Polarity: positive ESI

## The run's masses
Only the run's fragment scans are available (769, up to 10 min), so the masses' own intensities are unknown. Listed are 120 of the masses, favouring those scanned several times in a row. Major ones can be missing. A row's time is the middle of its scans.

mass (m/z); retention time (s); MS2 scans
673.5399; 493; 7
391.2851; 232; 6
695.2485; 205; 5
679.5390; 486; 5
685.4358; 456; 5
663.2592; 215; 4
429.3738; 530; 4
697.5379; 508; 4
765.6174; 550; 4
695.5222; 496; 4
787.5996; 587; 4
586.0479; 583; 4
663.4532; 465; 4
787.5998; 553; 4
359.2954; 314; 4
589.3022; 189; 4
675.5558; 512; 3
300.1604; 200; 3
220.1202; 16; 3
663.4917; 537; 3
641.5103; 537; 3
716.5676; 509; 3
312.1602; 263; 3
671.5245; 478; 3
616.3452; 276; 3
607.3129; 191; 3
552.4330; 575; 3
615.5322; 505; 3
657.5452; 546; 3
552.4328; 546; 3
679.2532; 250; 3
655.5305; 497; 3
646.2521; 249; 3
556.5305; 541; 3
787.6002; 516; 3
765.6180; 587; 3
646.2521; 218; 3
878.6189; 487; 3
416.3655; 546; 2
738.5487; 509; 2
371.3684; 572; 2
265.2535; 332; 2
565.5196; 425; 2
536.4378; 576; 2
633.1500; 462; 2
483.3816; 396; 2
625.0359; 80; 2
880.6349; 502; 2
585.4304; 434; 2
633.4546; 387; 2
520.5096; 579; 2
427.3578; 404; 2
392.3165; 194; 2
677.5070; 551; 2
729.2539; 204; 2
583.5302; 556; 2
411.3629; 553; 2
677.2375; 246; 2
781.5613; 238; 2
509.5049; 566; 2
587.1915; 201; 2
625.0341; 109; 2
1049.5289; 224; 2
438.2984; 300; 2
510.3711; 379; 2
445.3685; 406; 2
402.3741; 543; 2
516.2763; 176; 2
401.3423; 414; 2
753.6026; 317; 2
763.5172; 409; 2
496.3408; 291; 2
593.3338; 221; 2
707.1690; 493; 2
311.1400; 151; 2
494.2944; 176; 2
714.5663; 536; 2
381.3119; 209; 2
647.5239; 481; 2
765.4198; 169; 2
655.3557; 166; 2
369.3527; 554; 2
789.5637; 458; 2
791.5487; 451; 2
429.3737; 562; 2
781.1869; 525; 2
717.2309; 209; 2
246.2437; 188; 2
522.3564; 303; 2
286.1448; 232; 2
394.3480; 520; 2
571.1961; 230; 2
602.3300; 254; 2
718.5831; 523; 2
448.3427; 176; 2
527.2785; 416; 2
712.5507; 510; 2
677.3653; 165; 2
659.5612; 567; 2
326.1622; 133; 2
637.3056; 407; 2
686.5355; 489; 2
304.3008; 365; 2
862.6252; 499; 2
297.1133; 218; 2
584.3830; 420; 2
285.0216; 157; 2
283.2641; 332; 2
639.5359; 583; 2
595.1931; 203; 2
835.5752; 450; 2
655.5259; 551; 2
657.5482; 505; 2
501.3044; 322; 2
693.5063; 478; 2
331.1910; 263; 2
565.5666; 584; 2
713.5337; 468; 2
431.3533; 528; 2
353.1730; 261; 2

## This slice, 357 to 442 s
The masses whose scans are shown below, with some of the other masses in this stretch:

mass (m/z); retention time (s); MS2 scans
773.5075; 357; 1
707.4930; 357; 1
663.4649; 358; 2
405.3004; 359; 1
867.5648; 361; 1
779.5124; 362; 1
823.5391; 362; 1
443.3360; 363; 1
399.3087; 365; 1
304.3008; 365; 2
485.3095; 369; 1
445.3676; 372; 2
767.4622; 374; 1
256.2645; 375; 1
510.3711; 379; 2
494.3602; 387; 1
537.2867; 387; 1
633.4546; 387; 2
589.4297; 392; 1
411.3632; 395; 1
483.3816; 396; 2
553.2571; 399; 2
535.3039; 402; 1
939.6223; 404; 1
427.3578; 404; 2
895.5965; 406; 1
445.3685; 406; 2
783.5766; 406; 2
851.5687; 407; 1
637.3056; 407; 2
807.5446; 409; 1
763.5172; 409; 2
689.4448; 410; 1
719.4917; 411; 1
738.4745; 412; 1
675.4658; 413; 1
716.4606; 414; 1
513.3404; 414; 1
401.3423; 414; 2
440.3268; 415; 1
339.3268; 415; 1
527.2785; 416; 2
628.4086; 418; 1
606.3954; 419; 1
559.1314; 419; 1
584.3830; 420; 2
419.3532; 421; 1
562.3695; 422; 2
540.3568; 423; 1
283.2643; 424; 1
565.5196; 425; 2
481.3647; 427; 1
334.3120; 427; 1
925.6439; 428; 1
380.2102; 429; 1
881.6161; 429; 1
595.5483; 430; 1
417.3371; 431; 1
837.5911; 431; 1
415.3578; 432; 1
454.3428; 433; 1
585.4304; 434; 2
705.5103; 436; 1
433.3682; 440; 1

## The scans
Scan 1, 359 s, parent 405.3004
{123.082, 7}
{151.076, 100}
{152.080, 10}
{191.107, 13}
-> Likely 11'-Carboxy-gamma-chromanol, Cc1c(O)cc2c(c1C)OC(C)(CCCC(C)CCCC(C)CCC(=O)O)CC2 or a close isomer (C25H40O4, [M+H]+).

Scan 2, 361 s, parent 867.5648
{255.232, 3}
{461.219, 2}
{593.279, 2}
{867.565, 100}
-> Ion formula probably C49H80NaO11+. This ion alone may not settle the call.

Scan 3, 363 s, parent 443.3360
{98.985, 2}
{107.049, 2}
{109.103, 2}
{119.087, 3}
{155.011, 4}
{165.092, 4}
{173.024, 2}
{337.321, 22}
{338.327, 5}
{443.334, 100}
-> By mass alone: 119.087 C9H11+, 109.103 C8H13+. No confident formula. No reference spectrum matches.

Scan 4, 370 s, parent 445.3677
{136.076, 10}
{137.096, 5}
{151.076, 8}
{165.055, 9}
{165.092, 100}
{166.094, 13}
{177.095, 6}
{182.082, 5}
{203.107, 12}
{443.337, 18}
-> Ion C29H49O3+, likely [M+H]+ of C29H48O3; structure open.
Structure candidates for C29H48O3 [M+H]+, most likely first: 0.08 Cc1c(C)c2c(c(C)c1O)CCC(C)(CCCC(C)CCCC(C)CCCC(C)C=O)O2 (in silico); 0.04 Cc1c(C)c2c(c(C)c1O)CC(=O)C(C)(CCCC(C)CCCC(C)CCCC(C)C)O2; 0.04 Cc1c(C)c2c(c(C)c1O)CCC(C)(CCCC(C)CCCC(C)CCCC1(C)CO1)O2 (in silico); 0.84 not listed

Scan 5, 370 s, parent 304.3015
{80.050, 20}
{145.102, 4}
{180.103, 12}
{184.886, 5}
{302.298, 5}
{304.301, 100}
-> Ion formula probably C21H38N+. Class: Pyridines and derivatives.

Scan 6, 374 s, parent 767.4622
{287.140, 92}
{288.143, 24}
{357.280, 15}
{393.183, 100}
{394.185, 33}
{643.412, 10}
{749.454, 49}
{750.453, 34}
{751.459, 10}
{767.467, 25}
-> Neutral losses: H2O to 749.454. No confident formula. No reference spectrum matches.

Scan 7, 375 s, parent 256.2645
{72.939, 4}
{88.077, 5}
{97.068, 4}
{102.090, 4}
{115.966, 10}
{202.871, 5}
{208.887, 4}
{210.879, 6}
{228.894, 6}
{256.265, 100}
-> Ion formula probably C16H34NO+. Possibly formed in the source.

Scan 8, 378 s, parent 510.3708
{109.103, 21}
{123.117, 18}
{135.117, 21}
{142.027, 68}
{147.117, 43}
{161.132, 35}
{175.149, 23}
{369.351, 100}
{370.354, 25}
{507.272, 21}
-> [M+H]+ of C29H52NO4P; best candidate, uncertain: CC(C)CCCC(C)C1CCC2C3CC=C4CC(OP(=O)(O)OCCN)CCC4(C)C3CCC12C.
Structure candidates for C29H52NO4P [M+H]+, most likely first: 0.56 CC(C)CCCC(C)C1CCC2C3CC=C4CC(OP(=O)(O)OCCN)CCC4(C)C3CCC12C; 0.04 CC(C)CCCC(C)C1CCC2C3CC=C4CC(NCCOP(=O)(O)O)CCC4(C)C3CCC12C (in silico); 0.40 not listed

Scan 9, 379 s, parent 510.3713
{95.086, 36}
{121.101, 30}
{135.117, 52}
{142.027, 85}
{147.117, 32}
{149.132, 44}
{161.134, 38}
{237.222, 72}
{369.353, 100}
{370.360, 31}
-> C29H52NO4P, [M+H]+: CC(C)CCCC(C)C1CCC2C3CC=C4CC(OP(=O)(O)OCCN)CCC4(C)C3CCC12C or an isomer (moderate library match).

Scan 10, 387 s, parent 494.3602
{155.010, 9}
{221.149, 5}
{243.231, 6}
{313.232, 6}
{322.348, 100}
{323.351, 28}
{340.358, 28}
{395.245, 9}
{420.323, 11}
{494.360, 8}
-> Lipid LPE O-20:1 (C25H52NO6P, [M+H]+); chains and positions are not fixed.

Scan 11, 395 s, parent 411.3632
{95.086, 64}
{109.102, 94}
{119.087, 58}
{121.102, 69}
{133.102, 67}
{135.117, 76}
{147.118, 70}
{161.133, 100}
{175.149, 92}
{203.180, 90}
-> Ion C29H47O+, likely [M+H]+ of C29H46O; structure open.
Structure candidates for C29H46O [M+H]+, most likely first: 0.29 CC1(C)CCC2CCC3(C)C(=CCC4C5(C)CCC(=O)C(C)(C)C5CCC43C)C2C1; 0.03 CC1CCC2(C)CCC3(C)C(=CCC4C5(C)CCC(=O)C(C)C5CCC43C)C2C1C; 0.68 not listed

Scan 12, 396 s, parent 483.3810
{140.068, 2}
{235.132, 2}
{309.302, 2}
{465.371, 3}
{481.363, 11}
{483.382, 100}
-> Neutral losses: H2O to 465.371. Ion formula probably C30H52NaO3+. This scan alone may not settle the call.

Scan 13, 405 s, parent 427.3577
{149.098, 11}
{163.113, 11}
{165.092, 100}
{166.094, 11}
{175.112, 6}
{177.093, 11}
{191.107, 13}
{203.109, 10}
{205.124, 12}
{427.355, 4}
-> The ion is C29H47O2+.
Structure candidates for C29H46O2 [M+H]+, most likely first: 0.48 CC(C)=CCCC(C)=CCCC(C)CCCC1(C)CCc2c(C)c(O)c(C)c(C)c2O1; 0.52 not listed

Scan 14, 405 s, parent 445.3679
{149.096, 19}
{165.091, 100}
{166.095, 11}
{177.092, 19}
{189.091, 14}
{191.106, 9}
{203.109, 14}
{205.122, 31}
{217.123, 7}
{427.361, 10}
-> The ion is C29H49O3+.
Structure candidates for C29H48O3 [M+H]+, most likely first: 0.07 Cc1c(C)c2c(c(C)c1O)CC(=O)C(C)(CCCC(C)CCCC(C)CCCC(C)C)O2; 0.05 Cc1c(C)c2c(c(C)c1O)CCC(C)(CCCC(C)CCCC(C)CCCC(C)C=O)O2 (in silico); 0.88 not listed

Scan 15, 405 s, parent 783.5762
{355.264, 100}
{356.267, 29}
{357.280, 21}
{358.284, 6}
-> [M+H]+ of C48H78O8; a weak lead is CC(CCC(=O)O)C1CCC2C3C(O)CC4CC(OC(=O)CCC(C)C5CCC6C7C(O)CC8CC(O)CCC8(C)C7CC(O)C56C)CCC4(C)C3CCC12C or something close to it.
Structure candidates for C48H78O8 [M+H]+, most likely first: 0.37 CC(CCC(=O)O)C1CCC2C3C(O)CC4CC(OC(=O)CCC(C)C5CCC6C7C(O)CC8CC(O)CCC8(C)C7CC(O)C56C)CCC4(C)C3CCC12C; 0.12 CC(CCC(=O)OC1CCC2(C)C(C1)CC(O)C1C2CC(O)C2(C)C(C(C)CCC(=O)O)CCC12)C1CCC2C3CCC4CC(O)CCC4(C)C3CC(O)C12C; 0.07 CC(CCC(=O)OC1CCC2(C)C(C1)CC(O)C1C2CC(O)C2(C)C(C(C)CCC(=O)O)CCC12)C1CCC2C3C(O)CC4CC(O)CCC4(C)C3CCC12C; 0.44 not listed

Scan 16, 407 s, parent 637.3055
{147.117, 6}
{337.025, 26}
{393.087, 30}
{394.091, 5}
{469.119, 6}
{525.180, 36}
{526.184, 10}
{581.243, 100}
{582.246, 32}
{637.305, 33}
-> Neutral losses: C4H8 to 581.243. By mass alone: 147.117 C11H15+. No confident formula. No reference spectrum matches.

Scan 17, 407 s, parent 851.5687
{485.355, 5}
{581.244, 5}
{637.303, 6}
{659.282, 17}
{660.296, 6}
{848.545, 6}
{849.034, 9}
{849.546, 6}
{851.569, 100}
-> Ion formula probably C49H80NaO10+. This ion alone may not settle the call.

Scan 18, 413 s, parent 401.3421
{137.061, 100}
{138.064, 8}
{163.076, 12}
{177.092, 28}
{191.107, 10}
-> The ion is C27H45O2+.

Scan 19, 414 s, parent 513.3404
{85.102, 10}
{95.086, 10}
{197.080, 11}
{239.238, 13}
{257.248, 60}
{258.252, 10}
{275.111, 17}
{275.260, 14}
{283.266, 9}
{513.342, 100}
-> By mass alone: 95.086 C7H11+, 85.102 C6H13+. Ranked ion formulas (unconfirmed): C26H50NaO8+ 0.21. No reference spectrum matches.

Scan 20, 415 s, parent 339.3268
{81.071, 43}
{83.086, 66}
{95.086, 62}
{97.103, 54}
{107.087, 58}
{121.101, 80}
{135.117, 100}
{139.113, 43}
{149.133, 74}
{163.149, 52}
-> Ion C22H43O2+, likely [M+H]+ of C22H42O2; structure open.

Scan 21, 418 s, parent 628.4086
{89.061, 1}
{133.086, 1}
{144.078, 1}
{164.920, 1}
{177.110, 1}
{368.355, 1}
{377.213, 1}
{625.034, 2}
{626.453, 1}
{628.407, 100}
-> By mass alone: 144.078 C5H10N3O2+. No confident formula. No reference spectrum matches.

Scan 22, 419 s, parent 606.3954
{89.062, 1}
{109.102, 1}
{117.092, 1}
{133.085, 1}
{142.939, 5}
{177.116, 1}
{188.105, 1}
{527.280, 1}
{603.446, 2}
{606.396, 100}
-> By mass alone: 117.092 C6H13O2+, 109.102 C8H13+. No confident formula. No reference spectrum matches.

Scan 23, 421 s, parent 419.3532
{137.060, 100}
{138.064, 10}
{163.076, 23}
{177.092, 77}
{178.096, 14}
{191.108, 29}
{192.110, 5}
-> Ion C27H47O3+, likely [M+H]+ of C27H46O3; structure open. Class: Prenol lipids.
Structure candidates for C27H46O3 [M+H]+, most likely first: 0.49 Cc1cc(O)cc2c1OC(C)(CCCC(C)CCCC(C)CCCC(C)CO)CC2; 0.51 not listed

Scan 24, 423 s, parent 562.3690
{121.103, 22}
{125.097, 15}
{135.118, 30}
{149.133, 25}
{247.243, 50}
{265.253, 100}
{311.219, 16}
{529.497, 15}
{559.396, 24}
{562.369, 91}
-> By mass alone: 149.133 C11H17+, 135.118 C10H15+, 125.097 C8H13O+. No confident formula. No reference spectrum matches.

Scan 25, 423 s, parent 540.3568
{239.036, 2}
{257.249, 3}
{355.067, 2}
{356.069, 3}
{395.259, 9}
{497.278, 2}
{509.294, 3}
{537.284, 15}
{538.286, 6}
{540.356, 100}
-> No confident formula. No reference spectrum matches.

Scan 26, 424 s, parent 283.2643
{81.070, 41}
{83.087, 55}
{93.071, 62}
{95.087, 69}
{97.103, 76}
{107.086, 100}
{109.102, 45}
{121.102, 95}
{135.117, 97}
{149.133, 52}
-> Ion C18H35O2+, likely [M+H]+ of C18H34O2; structure open. Class: Fatty Acyls.

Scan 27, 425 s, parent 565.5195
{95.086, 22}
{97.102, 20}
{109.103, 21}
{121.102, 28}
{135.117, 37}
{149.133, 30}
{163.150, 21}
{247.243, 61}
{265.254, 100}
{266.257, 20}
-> Elutes with scan 26, and the two masses fit one molecule, C18H34O2, as [M+H]+ there and [2M+H]+ here. That would make the ion C36H69O4+.

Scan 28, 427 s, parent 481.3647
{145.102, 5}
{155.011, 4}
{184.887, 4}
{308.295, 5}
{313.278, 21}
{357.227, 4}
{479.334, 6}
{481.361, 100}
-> By mass alone: 145.102 C11H13+. Ranked ion formulas (unconfirmed): C27H49N2O5+ 0.13. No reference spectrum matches.

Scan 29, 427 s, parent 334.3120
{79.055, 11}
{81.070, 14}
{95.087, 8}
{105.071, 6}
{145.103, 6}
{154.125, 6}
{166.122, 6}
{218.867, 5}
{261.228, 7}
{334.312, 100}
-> The ion is C22H40NO+.

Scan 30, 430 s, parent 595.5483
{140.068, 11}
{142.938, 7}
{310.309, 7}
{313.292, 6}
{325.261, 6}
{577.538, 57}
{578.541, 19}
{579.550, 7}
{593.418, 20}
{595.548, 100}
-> Neutral losses: H2O to 577.538. No confident formula. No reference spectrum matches.

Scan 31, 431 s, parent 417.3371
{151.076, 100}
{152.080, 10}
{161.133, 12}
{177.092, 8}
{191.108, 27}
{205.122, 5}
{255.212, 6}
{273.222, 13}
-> [M+H]+ of C27H44O3; best candidate, uncertain: Tigogenin, CC1CCC2(OC1)OC1CC3C4CCC5CC(O)CCC5(C)C4CCC3(C)C1C2C. Class: Prenol lipids. This scan alone may not settle the call.
Structure candidates for C27H44O3 [M+H]+, most likely first: 0.51 Tigogenin, CC1CCC2(OC1)OC1CC3C4CCC5CC(O)CCC5(C)C4CCC3(C)C1C2C; 0.07 CC1CCC2(OC1)OC1CC3C4CCC5CCC(O)CC5(C)C4CCC3(C)C1C2C; 0.03 CC1=C(CCC(C)CO)OC2CC3C4CCC5CC(O)CCC5(C)C4CCC3(C)C12; 0.39 not listed

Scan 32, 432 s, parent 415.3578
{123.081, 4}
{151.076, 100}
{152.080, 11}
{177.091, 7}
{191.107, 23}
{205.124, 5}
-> Ion formula probably C28H47O2+. Class: Prenol lipids.

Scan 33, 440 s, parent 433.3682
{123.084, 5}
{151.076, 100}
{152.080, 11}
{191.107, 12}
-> Ion C28H49O3+, likely [M+H]+ of C28H48O3; structure open.

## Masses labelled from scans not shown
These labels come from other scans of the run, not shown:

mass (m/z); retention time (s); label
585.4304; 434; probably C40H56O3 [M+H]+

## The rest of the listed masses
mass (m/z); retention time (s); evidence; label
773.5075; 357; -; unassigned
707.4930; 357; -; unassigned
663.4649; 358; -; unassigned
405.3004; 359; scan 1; likely 11'-Carboxy-gamma-chromanol or an isomer, C25H40O4 [M+H]+
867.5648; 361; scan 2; tentatively C49H80NaO11+
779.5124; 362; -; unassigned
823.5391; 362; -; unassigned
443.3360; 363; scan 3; unassigned
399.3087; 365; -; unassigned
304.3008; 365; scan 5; tentatively C21H38N+
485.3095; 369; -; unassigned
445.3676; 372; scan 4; probably C29H48O3 [M+H]+
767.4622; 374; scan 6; unassigned
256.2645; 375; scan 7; tentatively C16H34NO+
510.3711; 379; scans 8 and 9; tentatively CC(C)CCCC(C)C1CCC2C3CC=C4CC(OP(=O)(O)OCCN)CCC4(C)C3CCC12C, C29H52NO4P [M+H]+
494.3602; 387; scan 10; LPE O-20:1, C25H52NO6P [M+H]+
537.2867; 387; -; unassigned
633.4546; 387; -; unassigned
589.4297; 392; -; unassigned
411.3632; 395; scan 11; probably C29H46O [M+H]+
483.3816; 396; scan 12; tentatively C30H52NaO3+
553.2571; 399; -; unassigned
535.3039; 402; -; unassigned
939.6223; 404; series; likely a PEG-type polymer or detergent, in a series 44.026 Da apart in neutral mass
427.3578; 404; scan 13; C29H47O2+
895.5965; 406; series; likely a PEG-type polymer or detergent, in a series 44.026 Da apart in neutral mass
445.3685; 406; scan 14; C29H49O3+
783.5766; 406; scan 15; tentatively CC(CCC(=O)O)C1CCC2C3C(O)CC4CC(OC(=O)CCC(C)C5CCC6C7C(O)CC8CC(O)CCC8(C)C7CC(O)C56C)CCC4(C)C3CCC12C or an isomer, C48H78O8 [M+H]+
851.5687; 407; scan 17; tentatively C49H80NaO10+, in a PEG-type series, so probably a contaminant
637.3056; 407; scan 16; unassigned
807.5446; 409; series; likely a PEG-type polymer or detergent, in a series 44.026 Da apart in neutral mass
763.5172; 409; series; likely a PEG-type polymer or detergent, in a series 44.026 Da apart in neutral mass
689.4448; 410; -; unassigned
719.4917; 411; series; likely a PEG-type polymer or detergent, in a series 44.026 Da apart in neutral mass
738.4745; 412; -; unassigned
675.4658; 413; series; likely a PEG-type polymer or detergent, in a series 44.026 Da apart in neutral mass
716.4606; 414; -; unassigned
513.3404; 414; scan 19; unassigned
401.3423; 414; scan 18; C27H45O2+
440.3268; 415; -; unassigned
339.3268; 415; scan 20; probably C22H42O2 [M+H]+
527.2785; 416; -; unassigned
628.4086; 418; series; likely a PEG-type polymer or detergent, in a series 44.026 Da apart in neutral mass
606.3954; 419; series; likely a PEG-type polymer or detergent, in a series 44.026 Da apart in neutral mass
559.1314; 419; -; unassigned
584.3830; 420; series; likely a PEG-type polymer or detergent, in a series 44.026 Da apart in neutral mass
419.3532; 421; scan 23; probably C27H46O3 [M+H]+
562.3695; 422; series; likely a PEG-type polymer or detergent, in a series 44.026 Da apart in neutral mass
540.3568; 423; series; likely a PEG-type polymer or detergent, in a series 44.026 Da apart in neutral mass
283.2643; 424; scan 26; probably C18H34O2 [M+H]+
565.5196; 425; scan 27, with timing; probably [2M+H]+ of the molecule that gives 283.2643 (C18H34O2)
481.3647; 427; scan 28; unassigned
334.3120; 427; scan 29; C22H40NO+
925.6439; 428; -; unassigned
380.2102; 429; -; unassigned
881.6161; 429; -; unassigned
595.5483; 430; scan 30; unassigned
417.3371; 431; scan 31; tentatively Tigogenin, C27H44O3 [M+H]+
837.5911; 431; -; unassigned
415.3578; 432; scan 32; tentatively C28H47O2+
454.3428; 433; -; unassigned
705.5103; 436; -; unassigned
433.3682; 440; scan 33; probably C28H48O3 [M+H]+

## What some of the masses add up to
- At 424 s, 2 masses probably come from one molecule, C18H34O2: 283.2643 [M+H]+ and 565.5196 [2M+H]+.